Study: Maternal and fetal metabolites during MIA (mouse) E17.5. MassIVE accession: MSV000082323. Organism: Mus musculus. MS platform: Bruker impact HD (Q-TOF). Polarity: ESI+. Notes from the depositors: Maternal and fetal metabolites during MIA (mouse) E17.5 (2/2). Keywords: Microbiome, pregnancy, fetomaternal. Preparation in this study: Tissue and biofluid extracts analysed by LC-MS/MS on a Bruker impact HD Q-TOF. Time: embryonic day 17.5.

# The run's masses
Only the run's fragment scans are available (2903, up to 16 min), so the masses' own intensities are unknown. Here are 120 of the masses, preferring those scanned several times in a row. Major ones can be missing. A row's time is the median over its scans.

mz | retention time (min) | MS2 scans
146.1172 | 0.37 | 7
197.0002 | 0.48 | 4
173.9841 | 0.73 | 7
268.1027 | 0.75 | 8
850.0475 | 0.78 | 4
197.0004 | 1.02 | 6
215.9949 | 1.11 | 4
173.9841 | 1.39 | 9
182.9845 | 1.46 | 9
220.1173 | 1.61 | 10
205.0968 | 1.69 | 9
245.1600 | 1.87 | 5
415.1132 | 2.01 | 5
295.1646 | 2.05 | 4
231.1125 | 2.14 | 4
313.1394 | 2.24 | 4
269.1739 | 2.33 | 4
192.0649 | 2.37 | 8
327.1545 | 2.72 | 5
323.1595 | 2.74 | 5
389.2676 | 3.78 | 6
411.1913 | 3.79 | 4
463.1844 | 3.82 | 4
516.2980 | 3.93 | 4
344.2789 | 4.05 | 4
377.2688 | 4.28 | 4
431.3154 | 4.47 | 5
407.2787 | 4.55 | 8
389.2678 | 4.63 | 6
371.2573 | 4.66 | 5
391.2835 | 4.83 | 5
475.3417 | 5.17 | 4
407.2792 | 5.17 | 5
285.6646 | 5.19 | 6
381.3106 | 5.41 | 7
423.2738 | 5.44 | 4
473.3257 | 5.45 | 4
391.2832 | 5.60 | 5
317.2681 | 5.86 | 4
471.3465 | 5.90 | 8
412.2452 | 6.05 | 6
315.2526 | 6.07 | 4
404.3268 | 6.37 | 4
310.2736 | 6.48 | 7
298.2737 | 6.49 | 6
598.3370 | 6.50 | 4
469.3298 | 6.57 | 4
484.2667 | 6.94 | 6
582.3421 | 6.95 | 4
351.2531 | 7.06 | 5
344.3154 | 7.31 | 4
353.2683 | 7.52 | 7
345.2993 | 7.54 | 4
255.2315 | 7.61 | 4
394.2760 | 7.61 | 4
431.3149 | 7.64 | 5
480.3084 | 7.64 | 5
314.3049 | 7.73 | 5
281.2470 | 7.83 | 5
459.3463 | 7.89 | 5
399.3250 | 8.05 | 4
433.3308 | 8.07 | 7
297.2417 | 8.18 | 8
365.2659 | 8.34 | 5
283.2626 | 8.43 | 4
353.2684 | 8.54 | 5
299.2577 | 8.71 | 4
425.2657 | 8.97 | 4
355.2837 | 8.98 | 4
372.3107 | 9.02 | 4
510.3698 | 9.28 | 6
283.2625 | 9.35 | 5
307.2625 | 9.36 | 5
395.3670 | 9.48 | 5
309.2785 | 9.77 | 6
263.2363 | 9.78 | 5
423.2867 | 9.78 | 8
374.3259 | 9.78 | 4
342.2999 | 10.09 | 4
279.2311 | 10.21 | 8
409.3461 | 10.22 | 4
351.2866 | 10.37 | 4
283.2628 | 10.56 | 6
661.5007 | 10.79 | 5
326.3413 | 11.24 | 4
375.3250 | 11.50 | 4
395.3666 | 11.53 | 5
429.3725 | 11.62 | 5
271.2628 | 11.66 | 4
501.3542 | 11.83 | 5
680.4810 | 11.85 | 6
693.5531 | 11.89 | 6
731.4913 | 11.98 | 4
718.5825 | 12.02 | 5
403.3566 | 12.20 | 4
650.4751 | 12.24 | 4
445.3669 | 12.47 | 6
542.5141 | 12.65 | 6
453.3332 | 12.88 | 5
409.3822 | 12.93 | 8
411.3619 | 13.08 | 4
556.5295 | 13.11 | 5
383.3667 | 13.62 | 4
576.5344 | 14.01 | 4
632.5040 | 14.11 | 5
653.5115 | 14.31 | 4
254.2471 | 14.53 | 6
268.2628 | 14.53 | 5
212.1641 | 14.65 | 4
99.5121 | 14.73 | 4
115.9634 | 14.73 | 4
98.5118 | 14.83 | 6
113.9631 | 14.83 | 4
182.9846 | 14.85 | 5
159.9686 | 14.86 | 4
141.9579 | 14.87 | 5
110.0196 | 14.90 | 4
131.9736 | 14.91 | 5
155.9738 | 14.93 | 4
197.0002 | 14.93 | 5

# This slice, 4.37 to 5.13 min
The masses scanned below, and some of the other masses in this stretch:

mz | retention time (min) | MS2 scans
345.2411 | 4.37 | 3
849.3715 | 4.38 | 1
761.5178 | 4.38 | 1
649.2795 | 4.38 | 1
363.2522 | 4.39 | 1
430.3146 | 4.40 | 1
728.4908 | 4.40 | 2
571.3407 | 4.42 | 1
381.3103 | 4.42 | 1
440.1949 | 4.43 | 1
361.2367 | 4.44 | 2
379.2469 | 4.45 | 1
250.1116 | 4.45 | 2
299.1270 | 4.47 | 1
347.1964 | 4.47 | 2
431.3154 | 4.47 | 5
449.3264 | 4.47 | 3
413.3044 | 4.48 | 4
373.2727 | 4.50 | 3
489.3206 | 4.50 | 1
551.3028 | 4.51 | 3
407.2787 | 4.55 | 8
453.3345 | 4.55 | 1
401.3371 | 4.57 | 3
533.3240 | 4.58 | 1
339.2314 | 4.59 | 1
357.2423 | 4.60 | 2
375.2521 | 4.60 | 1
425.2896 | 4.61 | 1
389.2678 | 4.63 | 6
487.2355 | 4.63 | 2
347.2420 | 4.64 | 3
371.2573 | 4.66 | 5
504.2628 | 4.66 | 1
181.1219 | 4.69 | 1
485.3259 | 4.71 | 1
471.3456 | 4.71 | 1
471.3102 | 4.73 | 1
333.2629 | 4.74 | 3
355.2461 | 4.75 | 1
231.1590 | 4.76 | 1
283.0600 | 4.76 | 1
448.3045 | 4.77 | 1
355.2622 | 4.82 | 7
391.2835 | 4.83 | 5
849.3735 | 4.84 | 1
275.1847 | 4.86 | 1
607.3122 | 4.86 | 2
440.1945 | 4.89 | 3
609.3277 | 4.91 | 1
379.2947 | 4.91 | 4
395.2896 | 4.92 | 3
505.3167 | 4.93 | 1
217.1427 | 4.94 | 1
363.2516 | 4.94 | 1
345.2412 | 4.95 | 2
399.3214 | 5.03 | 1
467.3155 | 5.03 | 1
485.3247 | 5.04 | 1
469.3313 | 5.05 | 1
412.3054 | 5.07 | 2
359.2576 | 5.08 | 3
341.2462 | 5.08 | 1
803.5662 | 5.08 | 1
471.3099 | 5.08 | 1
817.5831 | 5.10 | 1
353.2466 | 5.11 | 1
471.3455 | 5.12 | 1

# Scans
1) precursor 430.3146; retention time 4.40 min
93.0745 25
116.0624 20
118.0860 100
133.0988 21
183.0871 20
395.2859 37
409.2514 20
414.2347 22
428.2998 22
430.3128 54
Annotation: By mass alone: 118.0860 C5H12NO2+. No confident formula. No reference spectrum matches.

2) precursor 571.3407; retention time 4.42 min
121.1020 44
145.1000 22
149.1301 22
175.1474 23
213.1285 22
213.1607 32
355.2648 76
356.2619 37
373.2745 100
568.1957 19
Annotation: By mass alone: 145.1000 C11H13+. No confident formula. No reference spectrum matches.

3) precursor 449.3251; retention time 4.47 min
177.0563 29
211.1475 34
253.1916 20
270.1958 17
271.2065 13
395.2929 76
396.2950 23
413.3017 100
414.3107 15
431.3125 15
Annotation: Composition C27H45O5+; not identified further. (p = 0.99). Class: Steroids and steroid derivatives.
Peak assignments: 431.3125 C27H43O4+ (loss of H2O) | 414.3107 C27H42O3+• | 413.3017 C27H41O3+ (loss of 2 H2O) | 395.2929 C27H39O2+ (loss of 3 H2O) | 270.1958 C19H26O+• | 211.1475 C16H19+
Candidates for C27H46O6 [M+H-H2O]+, with the chance of each: CC(CCCC(C)C1C(O)CC2C3C(O)CC4CC(O)CCC4(C)C3CC(O)C21C)C(=O)O, p=0.10 | none of these, p=0.90

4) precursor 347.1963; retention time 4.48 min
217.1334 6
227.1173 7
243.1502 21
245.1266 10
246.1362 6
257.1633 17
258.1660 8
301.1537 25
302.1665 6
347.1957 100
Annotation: Best ion formula, uncertain: C19H27N2O4+. (p = 0.57).
Peak assignments: 347.1957 precursor | 301.1537 C17H21N2O3+ (loss of C2H6O) | 257.1633 C16H21N2O+ (loss of C3H6O3) | 246.1362 C14H18N2O2+• | 245.1266 C14H17N2O2+ | 227.1173 C14H15N2O+ | 217.1334 C13H17N2O+

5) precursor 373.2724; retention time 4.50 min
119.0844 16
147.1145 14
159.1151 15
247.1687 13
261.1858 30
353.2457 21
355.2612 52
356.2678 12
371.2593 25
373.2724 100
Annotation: Composition C24H37O3+; not identified further.

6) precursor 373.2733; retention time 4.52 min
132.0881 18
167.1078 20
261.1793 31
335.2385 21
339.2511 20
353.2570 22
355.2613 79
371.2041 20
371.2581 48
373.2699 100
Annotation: Neutral losses: H2O to 355.2613. No confident formula. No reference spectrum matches.

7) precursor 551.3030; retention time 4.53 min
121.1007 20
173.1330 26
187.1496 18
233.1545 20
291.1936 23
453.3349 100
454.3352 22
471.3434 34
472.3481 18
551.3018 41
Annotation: C30H47O7S+; most likely C30H46O7S as [M+H]+. No structure assigned. (p = 0.81).
Peak assignments: 551.3018 precursor | 471.3434 C30H47O4+ (loss of SO3) | 453.3349 C30H45O3+ (loss of H2O4S) | 291.1936 C18H27O3+ | 121.1007 C9H13+

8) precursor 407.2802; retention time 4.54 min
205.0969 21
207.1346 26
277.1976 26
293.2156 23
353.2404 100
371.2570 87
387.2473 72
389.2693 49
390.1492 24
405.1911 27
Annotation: Composition C24H39O5+; not identified further. A better scan would help confirm this. Much of the strong signal is not assigned to this ion.

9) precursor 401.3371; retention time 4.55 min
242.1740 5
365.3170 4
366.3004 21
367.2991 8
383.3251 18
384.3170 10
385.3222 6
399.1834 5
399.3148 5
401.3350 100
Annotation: Best ion formula, uncertain: C22H45N2O4+.

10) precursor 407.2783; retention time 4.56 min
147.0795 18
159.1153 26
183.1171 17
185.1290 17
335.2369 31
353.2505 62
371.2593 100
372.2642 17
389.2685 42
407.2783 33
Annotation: Composition C24H39O5+; not identified further.

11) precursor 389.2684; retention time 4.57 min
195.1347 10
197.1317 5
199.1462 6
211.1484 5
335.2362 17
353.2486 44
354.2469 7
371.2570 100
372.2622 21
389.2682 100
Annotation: Composition C24H37O4+; not identified further. A better scan would help confirm this. (p = 0.98).
Peak assignments: 389.2682 precursor | 371.2570 C24H35O3+ (loss of H2O) | 335.2362 C24H31O+ (loss of 3 H2O) | 211.1484 C16H19+ | 197.1317 C15H17+
Candidates for C24H36O4 [M+H]+, with the chance of each: 3,12-Diketocholanic acid, CC(CCC(=O)O)C1CCC2C3CCC4CC(=O)CCC4(C)C3CC(=O)C12C, p=0.09 | 7alpha-hydroxy-3-oxochol-4-en-24-oate, CC(CCC(=O)O)C1CCC2C3C(O)CC4=CC(=O)CCC4(C)C3CCC12C, p=0.03 | none of these, p=0.88

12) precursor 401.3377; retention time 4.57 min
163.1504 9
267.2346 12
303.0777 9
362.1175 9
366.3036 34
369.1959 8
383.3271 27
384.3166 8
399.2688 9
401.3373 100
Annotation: Neutral losses: H2O to 383.3271. No confident formula. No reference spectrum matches.

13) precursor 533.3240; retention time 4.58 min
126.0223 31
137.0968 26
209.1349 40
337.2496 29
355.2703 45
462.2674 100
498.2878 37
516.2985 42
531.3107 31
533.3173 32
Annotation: C26H49N2O7S+; most likely C26H45NO7S as [M+NH4]+. No structure assigned. (p = 0.74).
Peak assignments: 533.3173 precursor | 516.2985 C26H46NO7S+ (loss of NH3) | 498.2878 C26H44NO6S+ (loss of H2O + NH3) | 462.2674 C26H40NO4S+ | 337.2496 C16H37N2O3S+ | 209.1349 C13H21S+ | 126.0223 C2H8NO3S+
Candidates for C26H45NO7S [M+NH4]+, with the chance of each: CC(CCC(=O)NCCS(=O)(=O)O)C1CCC2C3(O)CCC4CC(O)CCC4(C)C3CC(O)C12C, p=0.14 | Taurocholic acid, CC(CCC(=O)NCCS(=O)(=O)O)C1CCC2C3C(O)CC4CC(O)CCC4(C)C3CC(O)C12C, p=0.08 | CC(CCC(=O)NCCS(=O)(=O)O)C1CCC2C3CC(O)C4CC(O)CCC4(C)C3CC(O)C12C, p=0.07 | taurohyocholic acid, CC(CCC(=O)NCCS(=O)(=O)O)C1CCC2C3C(O)C(O)C4CC(O)CCC4(C)C3CCC12C, p=0.04 | none of these, p=0.67

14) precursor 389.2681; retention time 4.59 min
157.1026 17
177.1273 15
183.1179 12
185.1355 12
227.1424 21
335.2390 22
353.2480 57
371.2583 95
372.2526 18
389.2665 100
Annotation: Composition C24H37O4+; not identified further.

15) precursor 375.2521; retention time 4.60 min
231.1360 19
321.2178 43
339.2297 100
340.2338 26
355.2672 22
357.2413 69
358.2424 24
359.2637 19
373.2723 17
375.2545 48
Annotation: Best ion formula, uncertain: C23H35O4+. Another ion of the same compound would help confirm this. (p = 0.80).
Peak assignments: 375.2545 precursor | 357.2413 C23H33O3+ (loss of H2O) | 339.2297 C23H31O2+ (loss of 2 H2O) | 231.1360 C15H19O2+

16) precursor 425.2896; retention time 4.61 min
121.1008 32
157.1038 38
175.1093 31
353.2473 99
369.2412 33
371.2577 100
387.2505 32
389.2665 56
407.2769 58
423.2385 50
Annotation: Neutral losses: H2O to 407.2769, 2 H2O to 389.2665, 3 H2O to 371.2577. By mass alone: 121.1008 C9H13+. No confident formula. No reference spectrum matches.

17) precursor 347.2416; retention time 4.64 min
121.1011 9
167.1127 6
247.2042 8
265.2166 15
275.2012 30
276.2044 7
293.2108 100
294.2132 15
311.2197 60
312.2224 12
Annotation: C18H35O6+; most likely C18H34O6 as [M+H]+. No structure assigned. A better scan would help confirm this. (p = 0.77).
Peak assignments: 311.2197 C18H31O4+ (loss of 2 H2O) | 293.2108 C18H29O3+ (loss of 3 H2O) | 247.2042 C17H27O+ | 121.1011 C9H13+
Candidates for C18H34O6 [M+H]+, with the chance of each: Phloionic acid, O=C(O)CCCCCCCC(O)C(O)CCCCCCCC(=O)O, p=0.28 | CCCCCC(O)C(O)C1OC1C(O)CCCCCCCC(=O)O, p=0.03 | none of these, p=0.69

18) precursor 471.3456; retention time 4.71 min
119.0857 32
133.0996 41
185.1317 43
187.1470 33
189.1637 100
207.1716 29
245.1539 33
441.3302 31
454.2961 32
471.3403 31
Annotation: Composition C30H47O4+; not identified further.

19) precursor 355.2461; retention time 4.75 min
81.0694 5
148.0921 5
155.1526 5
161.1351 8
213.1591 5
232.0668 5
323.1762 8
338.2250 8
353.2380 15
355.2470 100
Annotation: By mass alone: 81.0694 C6H9+. No confident formula. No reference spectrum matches.

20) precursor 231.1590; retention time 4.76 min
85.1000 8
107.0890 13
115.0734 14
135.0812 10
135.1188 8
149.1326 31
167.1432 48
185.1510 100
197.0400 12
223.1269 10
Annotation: C12H23O4+; most likely C12H22O4 as [M+H]+. No structure assigned.

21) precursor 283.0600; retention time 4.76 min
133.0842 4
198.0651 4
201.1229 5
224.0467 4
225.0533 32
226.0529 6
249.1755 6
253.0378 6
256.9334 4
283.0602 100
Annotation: Composition C16H11O5+; not identified further.

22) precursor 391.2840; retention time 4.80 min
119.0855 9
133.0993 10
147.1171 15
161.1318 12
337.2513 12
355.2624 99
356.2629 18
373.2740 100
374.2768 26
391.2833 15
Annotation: Composition C24H39O4+; not identified further. (p = 1.00).
Peak assignments: 391.2833 precursor | 373.2740 C24H37O3+ (loss of H2O) | 355.2624 C24H35O2+ (loss of 2 H2O) | 337.2513 C24H33O+ (loss of 3 H2O) | 161.1318 C12H17+ | 147.1171 C11H15+ | 119.0855 C9H11+

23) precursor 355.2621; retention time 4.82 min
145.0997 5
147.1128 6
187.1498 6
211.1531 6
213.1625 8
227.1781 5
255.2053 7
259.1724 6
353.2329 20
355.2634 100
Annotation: Composition C24H35O2+; not identified further. Possibly formed in the source.

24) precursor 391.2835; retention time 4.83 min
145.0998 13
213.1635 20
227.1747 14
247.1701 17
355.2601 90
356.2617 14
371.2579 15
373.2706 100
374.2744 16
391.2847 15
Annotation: Composition C24H39O4+; not identified further. A better scan would help confirm this. (p = 0.97).
Peak assignments: 391.2847 precursor | 373.2706 C24H37O3+ (loss of H2O) | 355.2601 C24H35O2+ (loss of 2 H2O) | 213.1635 C16H21+ | 145.0998 C11H13+

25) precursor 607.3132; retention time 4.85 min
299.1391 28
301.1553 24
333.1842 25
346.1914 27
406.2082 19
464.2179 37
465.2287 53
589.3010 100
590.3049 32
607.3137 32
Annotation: C33H43N4O7+; most likely C33H42N4O7 as [M+H]+. No structure assigned. (p = 0.92).
Peak assignments: 607.3137 precursor | 589.3010 C33H41N4O6+ (loss of H2O) | 465.2287 C31H31NO3+• | 406.2082 C21H30N2O6+• | 333.1842 C23H25O2+ | 301.1553 C20H19N3+• | 299.1391 C17H19N2O3+

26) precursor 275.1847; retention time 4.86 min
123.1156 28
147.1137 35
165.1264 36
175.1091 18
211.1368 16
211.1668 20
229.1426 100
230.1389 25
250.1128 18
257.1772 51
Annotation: Composition C14H27O5+; not identified further. Much of the strong signal is not assigned to this ion.

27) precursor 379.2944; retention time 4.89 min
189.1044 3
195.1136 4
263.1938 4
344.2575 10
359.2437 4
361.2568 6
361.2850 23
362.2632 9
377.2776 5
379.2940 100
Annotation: Best ion formula, uncertain: C22H39N2O3+.

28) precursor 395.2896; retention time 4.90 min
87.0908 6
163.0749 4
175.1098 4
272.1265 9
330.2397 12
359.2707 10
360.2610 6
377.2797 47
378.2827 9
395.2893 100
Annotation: Best ion formula, uncertain: C22H39N2O4+. A better scan would help confirm this. (p = 0.83).
Peak assignments: 395.2893 precursor | 377.2797 C22H37N2O3+ (loss of H2O) | 163.0749 C10H11O2+ | 87.0908 C4H11N2+

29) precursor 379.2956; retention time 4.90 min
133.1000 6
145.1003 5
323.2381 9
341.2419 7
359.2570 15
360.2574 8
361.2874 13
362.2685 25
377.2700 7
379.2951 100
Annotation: Best ion formula, uncertain: C22H39N2O3+.

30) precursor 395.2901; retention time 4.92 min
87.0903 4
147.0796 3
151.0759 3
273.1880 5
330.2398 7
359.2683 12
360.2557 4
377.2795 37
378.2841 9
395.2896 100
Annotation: Best ion formula, uncertain: C22H39N2O4+. A better scan would help confirm this. (p = 0.83).
Peak assignments: 395.2896 precursor | 377.2795 C22H37N2O3+ (loss of H2O) | 359.2683 C22H35N2O2+ (loss of 2 H2O) | 147.0796 C10H11O+ | 87.0903 C4H11N2+

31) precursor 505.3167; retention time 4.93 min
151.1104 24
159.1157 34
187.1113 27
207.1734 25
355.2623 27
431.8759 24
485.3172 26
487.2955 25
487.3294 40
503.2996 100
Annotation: By mass alone: 159.1157 C12H15+. No confident formula. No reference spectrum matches.

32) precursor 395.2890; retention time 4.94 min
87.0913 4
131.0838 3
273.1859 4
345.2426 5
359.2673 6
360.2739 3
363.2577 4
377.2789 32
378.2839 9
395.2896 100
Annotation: Composition C22H39N2O4+; not identified further. (p = 0.98).
Peak assignments: 395.2896 precursor | 377.2789 C22H37N2O3+ (loss of H2O) | 359.2673 C22H35N2O2+ (loss of 2 H2O) | 87.0913 C4H11N2+

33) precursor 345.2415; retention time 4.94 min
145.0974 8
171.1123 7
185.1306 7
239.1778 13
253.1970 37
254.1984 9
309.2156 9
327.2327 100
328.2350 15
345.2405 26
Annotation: Best ion formula, uncertain: C22H33O3+. A better scan would help confirm this.

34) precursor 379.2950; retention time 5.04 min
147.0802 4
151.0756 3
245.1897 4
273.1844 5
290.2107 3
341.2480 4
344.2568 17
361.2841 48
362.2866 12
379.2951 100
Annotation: C22H39N2O3+; most likely C22H38N2O3 as [M+H]+. No structure assigned. (p = 0.79).
Peak assignments: 379.2951 precursor | 361.2841 C22H37N2O2+ (loss of H2O) | 344.2568 C22H34NO2+ (loss of H2O + NH3) | 290.2107 C18H28NO2+ (loss of C4H11NO) | 245.1897 C17H25O+ | 151.0756 C9H11O2+ | 147.0802 C10H11O+

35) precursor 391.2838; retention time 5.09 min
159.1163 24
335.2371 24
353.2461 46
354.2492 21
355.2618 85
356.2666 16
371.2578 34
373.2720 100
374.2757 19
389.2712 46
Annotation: Composition C24H39O4+; not identified further. Possibly formed in the source.

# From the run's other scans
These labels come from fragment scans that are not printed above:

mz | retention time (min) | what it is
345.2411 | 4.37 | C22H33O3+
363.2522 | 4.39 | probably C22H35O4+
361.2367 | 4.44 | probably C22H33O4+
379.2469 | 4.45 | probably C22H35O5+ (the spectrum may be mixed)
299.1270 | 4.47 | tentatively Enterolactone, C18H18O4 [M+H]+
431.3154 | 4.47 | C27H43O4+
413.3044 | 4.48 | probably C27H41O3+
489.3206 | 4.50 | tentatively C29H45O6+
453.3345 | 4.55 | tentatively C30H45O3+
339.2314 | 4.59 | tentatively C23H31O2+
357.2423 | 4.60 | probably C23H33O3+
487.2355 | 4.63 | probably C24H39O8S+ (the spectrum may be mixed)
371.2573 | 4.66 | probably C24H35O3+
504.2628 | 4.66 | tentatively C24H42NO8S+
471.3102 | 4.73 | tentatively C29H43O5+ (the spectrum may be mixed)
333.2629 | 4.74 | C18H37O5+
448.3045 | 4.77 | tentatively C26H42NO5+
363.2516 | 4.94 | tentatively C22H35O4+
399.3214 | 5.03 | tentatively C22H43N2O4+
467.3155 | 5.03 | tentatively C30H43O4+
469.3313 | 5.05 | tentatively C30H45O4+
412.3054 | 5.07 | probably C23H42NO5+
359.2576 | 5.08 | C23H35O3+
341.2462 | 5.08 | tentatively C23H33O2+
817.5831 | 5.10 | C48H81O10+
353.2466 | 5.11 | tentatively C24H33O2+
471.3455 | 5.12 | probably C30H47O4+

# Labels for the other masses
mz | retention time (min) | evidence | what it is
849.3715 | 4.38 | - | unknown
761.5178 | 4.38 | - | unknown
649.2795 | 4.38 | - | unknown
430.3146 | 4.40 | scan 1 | unknown
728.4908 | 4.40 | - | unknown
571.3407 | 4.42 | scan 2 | unknown
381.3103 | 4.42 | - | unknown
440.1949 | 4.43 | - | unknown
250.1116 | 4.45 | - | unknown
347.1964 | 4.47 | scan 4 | tentatively C19H27N2O4+
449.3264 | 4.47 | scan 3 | C27H45O5+
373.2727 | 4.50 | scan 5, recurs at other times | probably C24H37O3+ (perhaps background, or a peak's tail)
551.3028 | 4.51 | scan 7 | probably C30H46O7S [M+H]+
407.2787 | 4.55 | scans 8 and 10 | probably C24H39O5+ (the spectrum may be mixed)
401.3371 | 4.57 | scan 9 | tentatively C22H45N2O4+
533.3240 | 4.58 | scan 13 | probably C26H45NO7S [M+NH4]+
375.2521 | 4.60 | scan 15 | tentatively C23H35O4+
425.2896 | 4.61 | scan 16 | unknown
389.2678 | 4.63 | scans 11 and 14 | probably C24H37O4+
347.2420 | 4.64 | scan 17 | probably C18H34O6 [M+H]+
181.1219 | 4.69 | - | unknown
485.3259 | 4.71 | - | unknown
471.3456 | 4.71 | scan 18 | probably C30H47O4+
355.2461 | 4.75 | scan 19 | unknown
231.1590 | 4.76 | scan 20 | probably C12H22O4 [M+H]+
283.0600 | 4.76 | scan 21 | probably C16H11O5+
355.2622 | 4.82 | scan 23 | probably C24H35O2+
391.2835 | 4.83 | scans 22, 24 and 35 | C24H39O4+
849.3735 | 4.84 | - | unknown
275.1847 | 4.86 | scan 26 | probably C14H27O5+ (the spectrum may be mixed)
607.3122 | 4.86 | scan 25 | probably C33H42N4O7 [M+H]+
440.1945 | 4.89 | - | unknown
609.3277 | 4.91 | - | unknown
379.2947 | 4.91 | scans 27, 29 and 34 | probably C22H38N2O3 [M+H]+
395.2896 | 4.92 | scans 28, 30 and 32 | tentatively C22H39N2O4+
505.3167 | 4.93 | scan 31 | unknown
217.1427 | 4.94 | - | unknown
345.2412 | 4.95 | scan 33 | tentatively C22H33O3+
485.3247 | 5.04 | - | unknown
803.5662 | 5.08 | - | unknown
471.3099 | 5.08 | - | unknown